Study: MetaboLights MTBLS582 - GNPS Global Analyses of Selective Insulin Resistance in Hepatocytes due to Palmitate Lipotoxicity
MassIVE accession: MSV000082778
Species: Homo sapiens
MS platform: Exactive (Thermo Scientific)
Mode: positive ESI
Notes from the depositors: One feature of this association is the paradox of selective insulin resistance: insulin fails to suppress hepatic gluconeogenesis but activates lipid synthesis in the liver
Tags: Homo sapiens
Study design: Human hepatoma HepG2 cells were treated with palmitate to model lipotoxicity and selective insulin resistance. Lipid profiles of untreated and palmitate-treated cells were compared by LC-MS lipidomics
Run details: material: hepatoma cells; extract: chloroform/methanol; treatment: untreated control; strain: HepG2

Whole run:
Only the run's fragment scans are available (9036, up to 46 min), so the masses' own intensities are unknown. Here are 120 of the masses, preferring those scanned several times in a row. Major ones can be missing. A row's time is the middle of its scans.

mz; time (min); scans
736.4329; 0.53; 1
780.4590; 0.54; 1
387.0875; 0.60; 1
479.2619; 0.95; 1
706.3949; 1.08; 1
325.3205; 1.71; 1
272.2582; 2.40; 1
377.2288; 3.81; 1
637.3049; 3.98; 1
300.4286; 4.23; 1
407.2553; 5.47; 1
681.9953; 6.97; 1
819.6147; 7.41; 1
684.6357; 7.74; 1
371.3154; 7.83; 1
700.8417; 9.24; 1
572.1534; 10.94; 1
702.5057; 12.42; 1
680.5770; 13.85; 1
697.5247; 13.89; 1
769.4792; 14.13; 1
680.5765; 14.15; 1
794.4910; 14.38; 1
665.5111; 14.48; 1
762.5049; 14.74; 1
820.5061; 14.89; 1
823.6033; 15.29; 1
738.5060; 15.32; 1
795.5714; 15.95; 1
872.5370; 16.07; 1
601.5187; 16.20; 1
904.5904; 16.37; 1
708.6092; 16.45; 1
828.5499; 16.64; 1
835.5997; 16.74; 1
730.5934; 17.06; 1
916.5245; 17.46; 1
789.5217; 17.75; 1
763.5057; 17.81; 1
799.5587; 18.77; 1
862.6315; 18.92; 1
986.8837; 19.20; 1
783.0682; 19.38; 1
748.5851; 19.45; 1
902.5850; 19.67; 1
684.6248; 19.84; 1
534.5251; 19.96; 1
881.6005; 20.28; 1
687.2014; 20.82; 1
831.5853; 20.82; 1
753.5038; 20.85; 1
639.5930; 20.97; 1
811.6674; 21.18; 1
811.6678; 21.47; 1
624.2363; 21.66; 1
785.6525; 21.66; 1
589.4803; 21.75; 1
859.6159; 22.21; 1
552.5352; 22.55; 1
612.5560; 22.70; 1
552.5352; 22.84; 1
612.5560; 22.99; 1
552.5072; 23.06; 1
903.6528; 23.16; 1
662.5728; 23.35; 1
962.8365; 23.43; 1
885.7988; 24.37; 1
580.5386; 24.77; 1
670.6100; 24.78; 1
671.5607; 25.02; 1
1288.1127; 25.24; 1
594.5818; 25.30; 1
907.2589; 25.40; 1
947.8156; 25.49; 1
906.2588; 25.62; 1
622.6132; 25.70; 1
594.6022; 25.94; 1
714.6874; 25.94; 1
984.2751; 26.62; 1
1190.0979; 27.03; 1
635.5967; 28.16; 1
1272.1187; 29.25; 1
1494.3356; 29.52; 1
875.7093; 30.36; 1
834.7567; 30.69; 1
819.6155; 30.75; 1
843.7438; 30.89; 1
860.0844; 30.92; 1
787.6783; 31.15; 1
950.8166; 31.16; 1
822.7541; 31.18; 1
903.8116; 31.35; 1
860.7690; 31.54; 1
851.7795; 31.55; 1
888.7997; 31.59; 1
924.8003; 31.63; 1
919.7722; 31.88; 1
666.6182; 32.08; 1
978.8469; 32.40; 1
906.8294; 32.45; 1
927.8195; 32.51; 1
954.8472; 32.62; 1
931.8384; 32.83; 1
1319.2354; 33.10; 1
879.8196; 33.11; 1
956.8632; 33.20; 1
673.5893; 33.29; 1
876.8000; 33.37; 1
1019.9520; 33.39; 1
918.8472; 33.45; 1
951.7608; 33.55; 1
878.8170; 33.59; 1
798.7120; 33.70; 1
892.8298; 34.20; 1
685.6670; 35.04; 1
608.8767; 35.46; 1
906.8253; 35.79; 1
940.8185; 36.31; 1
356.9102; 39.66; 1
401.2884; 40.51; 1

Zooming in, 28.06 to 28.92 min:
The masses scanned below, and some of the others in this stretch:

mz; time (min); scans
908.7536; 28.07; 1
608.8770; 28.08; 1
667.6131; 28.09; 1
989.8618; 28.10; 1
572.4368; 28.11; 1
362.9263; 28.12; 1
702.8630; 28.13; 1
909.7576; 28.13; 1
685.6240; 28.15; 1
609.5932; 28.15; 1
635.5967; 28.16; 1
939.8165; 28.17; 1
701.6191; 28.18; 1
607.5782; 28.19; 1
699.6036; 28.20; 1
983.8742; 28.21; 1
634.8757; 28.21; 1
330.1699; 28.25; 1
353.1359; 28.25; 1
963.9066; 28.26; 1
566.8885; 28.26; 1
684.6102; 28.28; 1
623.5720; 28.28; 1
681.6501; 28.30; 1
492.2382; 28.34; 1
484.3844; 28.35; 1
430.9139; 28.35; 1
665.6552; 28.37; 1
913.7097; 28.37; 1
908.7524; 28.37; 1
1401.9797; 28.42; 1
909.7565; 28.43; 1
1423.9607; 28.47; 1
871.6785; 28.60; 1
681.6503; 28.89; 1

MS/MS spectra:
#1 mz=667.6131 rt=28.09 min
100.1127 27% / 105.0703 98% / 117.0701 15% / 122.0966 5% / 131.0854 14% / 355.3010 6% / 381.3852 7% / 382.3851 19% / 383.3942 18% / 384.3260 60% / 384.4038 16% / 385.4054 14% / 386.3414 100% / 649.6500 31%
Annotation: Low-mass fragments fit 122.0966 C8H12N+, 117.0701 C9H9+, 105.0703 C8H9+, 100.1127 C6H14N+.

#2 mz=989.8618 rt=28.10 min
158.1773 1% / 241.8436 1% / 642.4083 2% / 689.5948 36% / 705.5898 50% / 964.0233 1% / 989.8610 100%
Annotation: Ion formula probably C57H118N2O8P+.

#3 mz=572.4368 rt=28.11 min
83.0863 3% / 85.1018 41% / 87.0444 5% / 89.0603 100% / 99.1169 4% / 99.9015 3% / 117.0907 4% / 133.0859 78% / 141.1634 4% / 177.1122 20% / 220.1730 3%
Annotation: Tentatively CCCCCCCCCCOCCOCCOCCOCCOCCOCCOCCOCCOCCO or a related isomer (C28H58O10, [M+NH4]+). Estimated probability 0.52. Class: Organooxygen compounds.
Peak formulas, by exact mass: 85.1018 C6H13+; 87.0444 C4H7O2+; 89.0603 C4H9O2+; 117.0907 C6H13O2+; 133.0859 C6H13O3+; 177.1122 C8H17O4+
Chance of each structure for C28H58O10 [M+NH4]+: 0.32 CCCCCCCCCCOCCOCCOCCOCCOCCOCCOCCOCCOCCO; 0.04 CC(C)CCCCCCCOCCOCCOCCOCCOCCOCCOCCOCCOCCO; 0.64 something else

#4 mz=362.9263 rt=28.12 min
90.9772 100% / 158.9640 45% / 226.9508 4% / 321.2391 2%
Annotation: Likely salt cluster ion. Estimated probability 0.94.

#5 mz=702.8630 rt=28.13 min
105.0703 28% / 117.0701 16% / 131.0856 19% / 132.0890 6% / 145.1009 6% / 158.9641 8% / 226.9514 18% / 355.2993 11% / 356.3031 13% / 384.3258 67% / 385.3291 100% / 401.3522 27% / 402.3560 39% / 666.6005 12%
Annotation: Low-mass fragments fit 131.0856 C10H11+, 117.0701 C9H9+, 105.0703 C8H9+.

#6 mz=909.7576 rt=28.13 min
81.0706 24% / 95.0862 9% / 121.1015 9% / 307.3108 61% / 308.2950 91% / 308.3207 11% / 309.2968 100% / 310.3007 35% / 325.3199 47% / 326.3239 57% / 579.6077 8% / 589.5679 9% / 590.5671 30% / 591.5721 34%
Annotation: Low-mass fragments fit 121.1015 C9H13+, 95.0862 C7H11+, 81.0706 C6H9+.

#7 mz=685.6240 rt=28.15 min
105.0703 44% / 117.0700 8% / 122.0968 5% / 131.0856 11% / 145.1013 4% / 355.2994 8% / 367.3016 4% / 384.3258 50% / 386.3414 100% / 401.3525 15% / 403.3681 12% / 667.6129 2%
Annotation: Ion formula probably C44H81N2O3+.

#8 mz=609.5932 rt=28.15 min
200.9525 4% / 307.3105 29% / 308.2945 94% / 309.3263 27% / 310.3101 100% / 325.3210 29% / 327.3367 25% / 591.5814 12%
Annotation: Composition C38H77N2O3+; not identified further.

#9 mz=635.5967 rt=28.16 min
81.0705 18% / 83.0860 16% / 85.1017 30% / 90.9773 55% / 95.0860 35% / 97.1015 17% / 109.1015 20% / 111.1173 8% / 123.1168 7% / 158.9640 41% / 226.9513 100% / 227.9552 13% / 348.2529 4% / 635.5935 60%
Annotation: Low-mass fragments fit 123.1168 C9H15+, 111.1173 C8H15+, 109.1015 C8H13+, 97.1015 C7H13+, 95.0860 C7H11+, 85.1017 C6H13+, 83.0860 C6H11+, 81.0705 C6H9+.

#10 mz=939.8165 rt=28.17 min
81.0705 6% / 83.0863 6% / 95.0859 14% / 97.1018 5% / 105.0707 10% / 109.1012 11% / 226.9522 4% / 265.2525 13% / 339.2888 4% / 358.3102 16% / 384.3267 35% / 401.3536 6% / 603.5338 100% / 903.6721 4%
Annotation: Low-mass fragments fit 109.1012 C8H13+, 105.0707 C8H9+, 97.1018 C7H13+, 95.0859 C7H11+, 83.0863 C6H11+, 81.0705 C6H9+.

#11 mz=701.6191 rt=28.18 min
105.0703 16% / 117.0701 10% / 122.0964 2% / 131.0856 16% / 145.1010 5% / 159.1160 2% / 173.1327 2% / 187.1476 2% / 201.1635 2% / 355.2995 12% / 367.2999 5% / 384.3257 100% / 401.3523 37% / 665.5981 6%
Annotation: Ion formula probably C44H81N2O4+. Estimated probability 0.67. Class: Fatty Acyls.
Peak formulas, by exact mass: 105.0703 C8H9+; 117.0701 C9H9+; 131.0856 C10H11+; 145.1010 C11H13+; 367.2999 C26H39O+
Chance of each structure for C44H80N2O4 [M+H]+: 0.42 CCCCCCC(O)CCCCCCCCCCC(=O)NCc1cccc(CNC(=O)CCCCCCCCCCC(O)CCCCCC)c1; 0.58 something else

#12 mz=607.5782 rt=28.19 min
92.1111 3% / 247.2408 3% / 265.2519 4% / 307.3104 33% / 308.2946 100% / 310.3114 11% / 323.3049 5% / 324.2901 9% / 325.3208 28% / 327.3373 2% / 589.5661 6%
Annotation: Ion C38H75N2O3+, likely [M+H]+ of C38H74N2O3; structure open.

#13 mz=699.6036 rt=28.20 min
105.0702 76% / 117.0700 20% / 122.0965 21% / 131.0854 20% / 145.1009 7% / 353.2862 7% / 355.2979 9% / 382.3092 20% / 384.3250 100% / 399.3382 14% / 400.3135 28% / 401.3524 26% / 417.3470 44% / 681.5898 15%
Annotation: Ion formula probably C44H79N2O4+. Estimated probability 0.64.
Peak formulas, by exact mass: 105.0702 C8H9+; 117.0700 C9H9+; 122.0965 C8H12N+; 131.0854 C10H11+; 145.1009 C11H13+; 353.2862 C25H37O+; 355.2979 C20H39N2O3+; 399.3382 C26H43N2O+
Chance of each structure for C44H78N2O4 [M+H]+: 0.15 CCCCCCC(O)CC=CCCCCCCCC(=O)NCc1cccc(CNC(=O)CCCCCCCCCCC(O)CCCCCC)c1 (in silico); 0.85 something else

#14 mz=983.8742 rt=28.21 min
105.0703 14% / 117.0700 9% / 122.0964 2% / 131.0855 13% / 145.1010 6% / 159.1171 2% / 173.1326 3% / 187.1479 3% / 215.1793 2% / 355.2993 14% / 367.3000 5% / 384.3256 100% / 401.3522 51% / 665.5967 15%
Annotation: Low-mass fragments fit 131.0855 C10H11+, 117.0700 C9H9+, 105.0703 C8H9+.

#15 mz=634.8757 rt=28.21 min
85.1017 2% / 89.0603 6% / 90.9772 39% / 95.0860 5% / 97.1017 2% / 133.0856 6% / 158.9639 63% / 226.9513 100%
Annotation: Likely salt cluster ion. Estimated probability 0.80.

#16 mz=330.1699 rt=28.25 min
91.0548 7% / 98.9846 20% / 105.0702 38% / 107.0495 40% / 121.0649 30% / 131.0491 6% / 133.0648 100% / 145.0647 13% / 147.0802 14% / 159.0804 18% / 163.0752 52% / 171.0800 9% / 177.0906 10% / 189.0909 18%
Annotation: Tentatively c1cc(OCC2CO2)ccc1Cc1ccc(OCC2CO2)cc1 or a related isomer (C19H20O4, [M+NH4]+). Estimated probability 0.57.
Peak formulas, by exact mass: 91.0548 C7H7+; 105.0702 C8H9+; 107.0495 C7H7O+; 121.0649 C8H9O+; 131.0491 C9H7O+; 133.0648 C9H9O+; 145.0647 C10H9O+; 147.0802 C10H11O+; 159.0804 C11H11O+; 163.0752 C10H11O2+; 189.0909 C12H13O2+
Chance of each structure for C19H20O4 [M+NH4]+: 0.18 c1cc(OCC2CO2)ccc1Cc1ccc(OCC2CO2)cc1; 0.12 c1ccc(OCC2CO2)c(Cc2ccccc2OCC2CO2)c1; 0.07 c1ccc(OCC2CO2)c(Cc2ccc(OCC3CO3)cc2)c1; 0.63 something else

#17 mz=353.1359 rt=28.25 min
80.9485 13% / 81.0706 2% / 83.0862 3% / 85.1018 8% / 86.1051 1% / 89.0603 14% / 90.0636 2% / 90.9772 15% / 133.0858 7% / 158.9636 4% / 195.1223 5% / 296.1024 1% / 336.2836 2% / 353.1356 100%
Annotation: Low-mass fragments fit 89.0603 C4H9O2+, 85.1018 C6H13+, 83.0862 C6H11+, 81.0706 C6H9+.

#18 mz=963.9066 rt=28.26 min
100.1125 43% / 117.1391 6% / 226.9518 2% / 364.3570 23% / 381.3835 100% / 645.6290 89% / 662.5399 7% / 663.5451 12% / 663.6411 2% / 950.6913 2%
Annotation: Low-mass fragments fit 117.1391 C6H17N2+, 100.1125 C6H14N+.

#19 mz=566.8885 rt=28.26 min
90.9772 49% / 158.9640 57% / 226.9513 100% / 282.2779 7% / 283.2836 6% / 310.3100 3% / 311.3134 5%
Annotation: Likely salt cluster ion. Estimated probability 0.82.

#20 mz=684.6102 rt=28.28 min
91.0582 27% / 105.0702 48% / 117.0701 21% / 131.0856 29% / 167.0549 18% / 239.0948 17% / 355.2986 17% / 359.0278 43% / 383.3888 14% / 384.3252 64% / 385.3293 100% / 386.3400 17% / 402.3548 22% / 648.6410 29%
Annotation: Low-mass fragments fit 131.0856 C10H11+, 117.0701 C9H9+, 105.0702 C8H9+.

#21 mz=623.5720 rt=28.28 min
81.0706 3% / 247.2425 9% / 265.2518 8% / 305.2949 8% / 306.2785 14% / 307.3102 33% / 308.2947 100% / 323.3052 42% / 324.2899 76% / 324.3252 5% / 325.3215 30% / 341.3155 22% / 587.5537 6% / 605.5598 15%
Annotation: Ion C38H75N2O4+, likely [M+H]+ of C38H74N2O4; structure open.

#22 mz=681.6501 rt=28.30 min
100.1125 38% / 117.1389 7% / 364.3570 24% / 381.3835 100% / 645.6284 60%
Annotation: Composition C42H85N2O4+; not identified further.

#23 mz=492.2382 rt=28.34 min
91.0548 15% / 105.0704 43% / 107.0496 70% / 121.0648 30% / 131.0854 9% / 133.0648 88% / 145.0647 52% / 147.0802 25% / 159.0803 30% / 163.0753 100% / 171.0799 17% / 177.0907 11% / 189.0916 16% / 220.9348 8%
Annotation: Ion C29H34NO6+, likely [M+NH4]+ of C29H30O6; structure open. Estimated probability 0.99. Class: Benzene and substituted derivatives.
Peak formulas, by exact mass: 91.0548 C7H7+; 105.0704 C8H9+; 107.0496 C7H7O+; 121.0648 C8H9O+; 131.0854 C10H11+; 133.0648 C9H9O+; 145.0647 C10H9O+; 147.0802 C10H11O+; 159.0803 C11H11O+; 163.0753 C10H11O2+; 177.0907 C11H13O2+; 189.0916 C12H13O2+
Chance of each structure for C29H30O6 [M+NH4]+: 0.09 c1ccc(OCC2CO2)c(Cc2cccc(Cc3ccccc3OCC3CO3)c2OCC2CO2)c1; 0.06 CC(c1ccc(OCC2CO2)cc1)(c1ccc(OCC2CO2)cc1)c1ccc(OCC2CO2)cc1; 0.04 c1cc(OCC2CO2)ccc1Cc1ccc(Cc2ccc(OCC3CO3)cc2)c(OCC2CO2)c1; 0.81 something else

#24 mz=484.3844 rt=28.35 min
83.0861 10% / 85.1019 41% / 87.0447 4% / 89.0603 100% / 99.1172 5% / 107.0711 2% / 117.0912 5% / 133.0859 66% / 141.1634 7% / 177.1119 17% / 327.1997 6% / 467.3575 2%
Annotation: Tentatively CCCCCCCCCCOCCOCCOCCOCCOCCOCCOCCO or a related isomer (C24H50O8, [M+NH4]+). Estimated probability 0.54. Class: Organooxygen compounds.
Peak formulas, by exact mass: 83.0861 C6H11+; 85.1019 C6H13+; 87.0447 C4H7O2+; 89.0603 C4H9O2+; 99.1172 C7H15+; 117.0912 C6H13O2+; 133.0859 C6H13O3+; 141.1634 C10H21+; 177.1119 C8H17O4+

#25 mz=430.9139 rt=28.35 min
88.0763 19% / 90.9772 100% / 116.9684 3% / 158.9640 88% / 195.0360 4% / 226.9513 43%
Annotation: Likely salt cluster ion. Estimated probability 0.84.

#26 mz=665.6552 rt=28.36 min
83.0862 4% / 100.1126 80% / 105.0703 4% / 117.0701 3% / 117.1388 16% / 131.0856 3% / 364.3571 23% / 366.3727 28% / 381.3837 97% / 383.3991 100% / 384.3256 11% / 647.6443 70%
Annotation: Ion C42H85N2O3+, likely [M+H]+ of C42H84N2O3; structure open.

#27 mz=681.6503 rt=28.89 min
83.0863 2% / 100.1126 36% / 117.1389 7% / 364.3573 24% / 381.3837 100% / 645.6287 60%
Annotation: Composition C42H85N2O4+; not identified further.

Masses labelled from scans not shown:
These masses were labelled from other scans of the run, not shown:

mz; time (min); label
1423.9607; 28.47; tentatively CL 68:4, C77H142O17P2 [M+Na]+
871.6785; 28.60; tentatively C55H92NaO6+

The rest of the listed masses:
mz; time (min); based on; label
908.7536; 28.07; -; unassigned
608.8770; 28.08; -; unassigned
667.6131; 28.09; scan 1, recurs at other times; unassigned (perhaps background, or a peak's tail)
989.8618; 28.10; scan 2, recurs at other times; tentatively C57H118N2O8P+ (perhaps background, or a peak's tail)
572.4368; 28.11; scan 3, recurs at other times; tentatively CCCCCCCCCCOCCOCCOCCOCCOCCOCCOCCOCCOCCO or an isomer, C28H58O10 [M+NH4]+, usually a lab contaminant (perhaps background, or a peak's tail)
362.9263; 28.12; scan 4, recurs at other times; probably a salt cluster ion (perhaps background, or a peak's tail)
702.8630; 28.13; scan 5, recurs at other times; unassigned (perhaps background, or a peak's tail)
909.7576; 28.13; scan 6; unassigned
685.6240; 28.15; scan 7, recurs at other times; tentatively C44H81N2O3+ (perhaps background, or a peak's tail)
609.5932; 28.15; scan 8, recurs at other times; probably C38H77N2O3+ (perhaps background, or a peak's tail)
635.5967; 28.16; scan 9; unassigned
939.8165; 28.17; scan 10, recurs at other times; unassigned (perhaps background, or a peak's tail)
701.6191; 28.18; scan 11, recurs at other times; tentatively C44H81N2O4+ (perhaps background, or a peak's tail)
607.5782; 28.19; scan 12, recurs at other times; probably C38H74N2O3 [M+H]+ (perhaps background, or a peak's tail)
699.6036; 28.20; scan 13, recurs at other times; tentatively C44H79N2O4+ (perhaps background, or a peak's tail)
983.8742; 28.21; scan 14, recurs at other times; unassigned (perhaps background, or a peak's tail)
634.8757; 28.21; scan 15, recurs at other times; probably a salt cluster ion (perhaps background, or a peak's tail)
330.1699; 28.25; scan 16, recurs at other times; tentatively c1cc(OCC2CO2)ccc1Cc1ccc(OCC2CO2)cc1 or an isomer, C19H20O4 [M+NH4]+, usually a lab contaminant (perhaps background, or a peak's tail)
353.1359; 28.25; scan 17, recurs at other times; unassigned (perhaps background, or a peak's tail)
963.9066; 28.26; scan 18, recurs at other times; unassigned (perhaps background, or a peak's tail)
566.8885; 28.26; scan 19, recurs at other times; probably a salt cluster ion (perhaps background, or a peak's tail)
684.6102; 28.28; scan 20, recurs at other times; unassigned (perhaps background, or a peak's tail)
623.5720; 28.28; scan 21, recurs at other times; probably C38H74N2O4 [M+H]+ (perhaps background, or a peak's tail)
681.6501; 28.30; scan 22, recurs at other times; probably C42H85N2O4+ (perhaps background, or a peak's tail)
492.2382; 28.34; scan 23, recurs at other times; probably C29H30O6 [M+NH4]+ (perhaps background, or a peak's tail)
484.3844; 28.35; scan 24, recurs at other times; tentatively CCCCCCCCCCOCCOCCOCCOCCOCCOCCOCCO or an isomer, C24H50O8 [M+NH4]+, usually a lab contaminant (perhaps background, or a peak's tail)
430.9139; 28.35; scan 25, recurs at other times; probably a salt cluster ion (perhaps background, or a peak's tail)
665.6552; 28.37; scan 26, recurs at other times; probably C42H84N2O3 [M+H]+ (perhaps background, or a peak's tail)
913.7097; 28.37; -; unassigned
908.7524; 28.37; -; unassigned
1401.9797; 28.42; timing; probably [M+H]+ of the molecule that gives 1423.9607 (tentatively CL 68:4)
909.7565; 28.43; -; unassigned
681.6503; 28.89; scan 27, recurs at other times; probably C42H85N2O4+ (perhaps background, or a peak's tail)

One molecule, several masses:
- At 28.47 min, 2 masses probably come from one molecule, tentatively CL 68:4 (C77H142O17P2): 1423.9607 [M+Na]+ and 1401.9797 [M+H]+.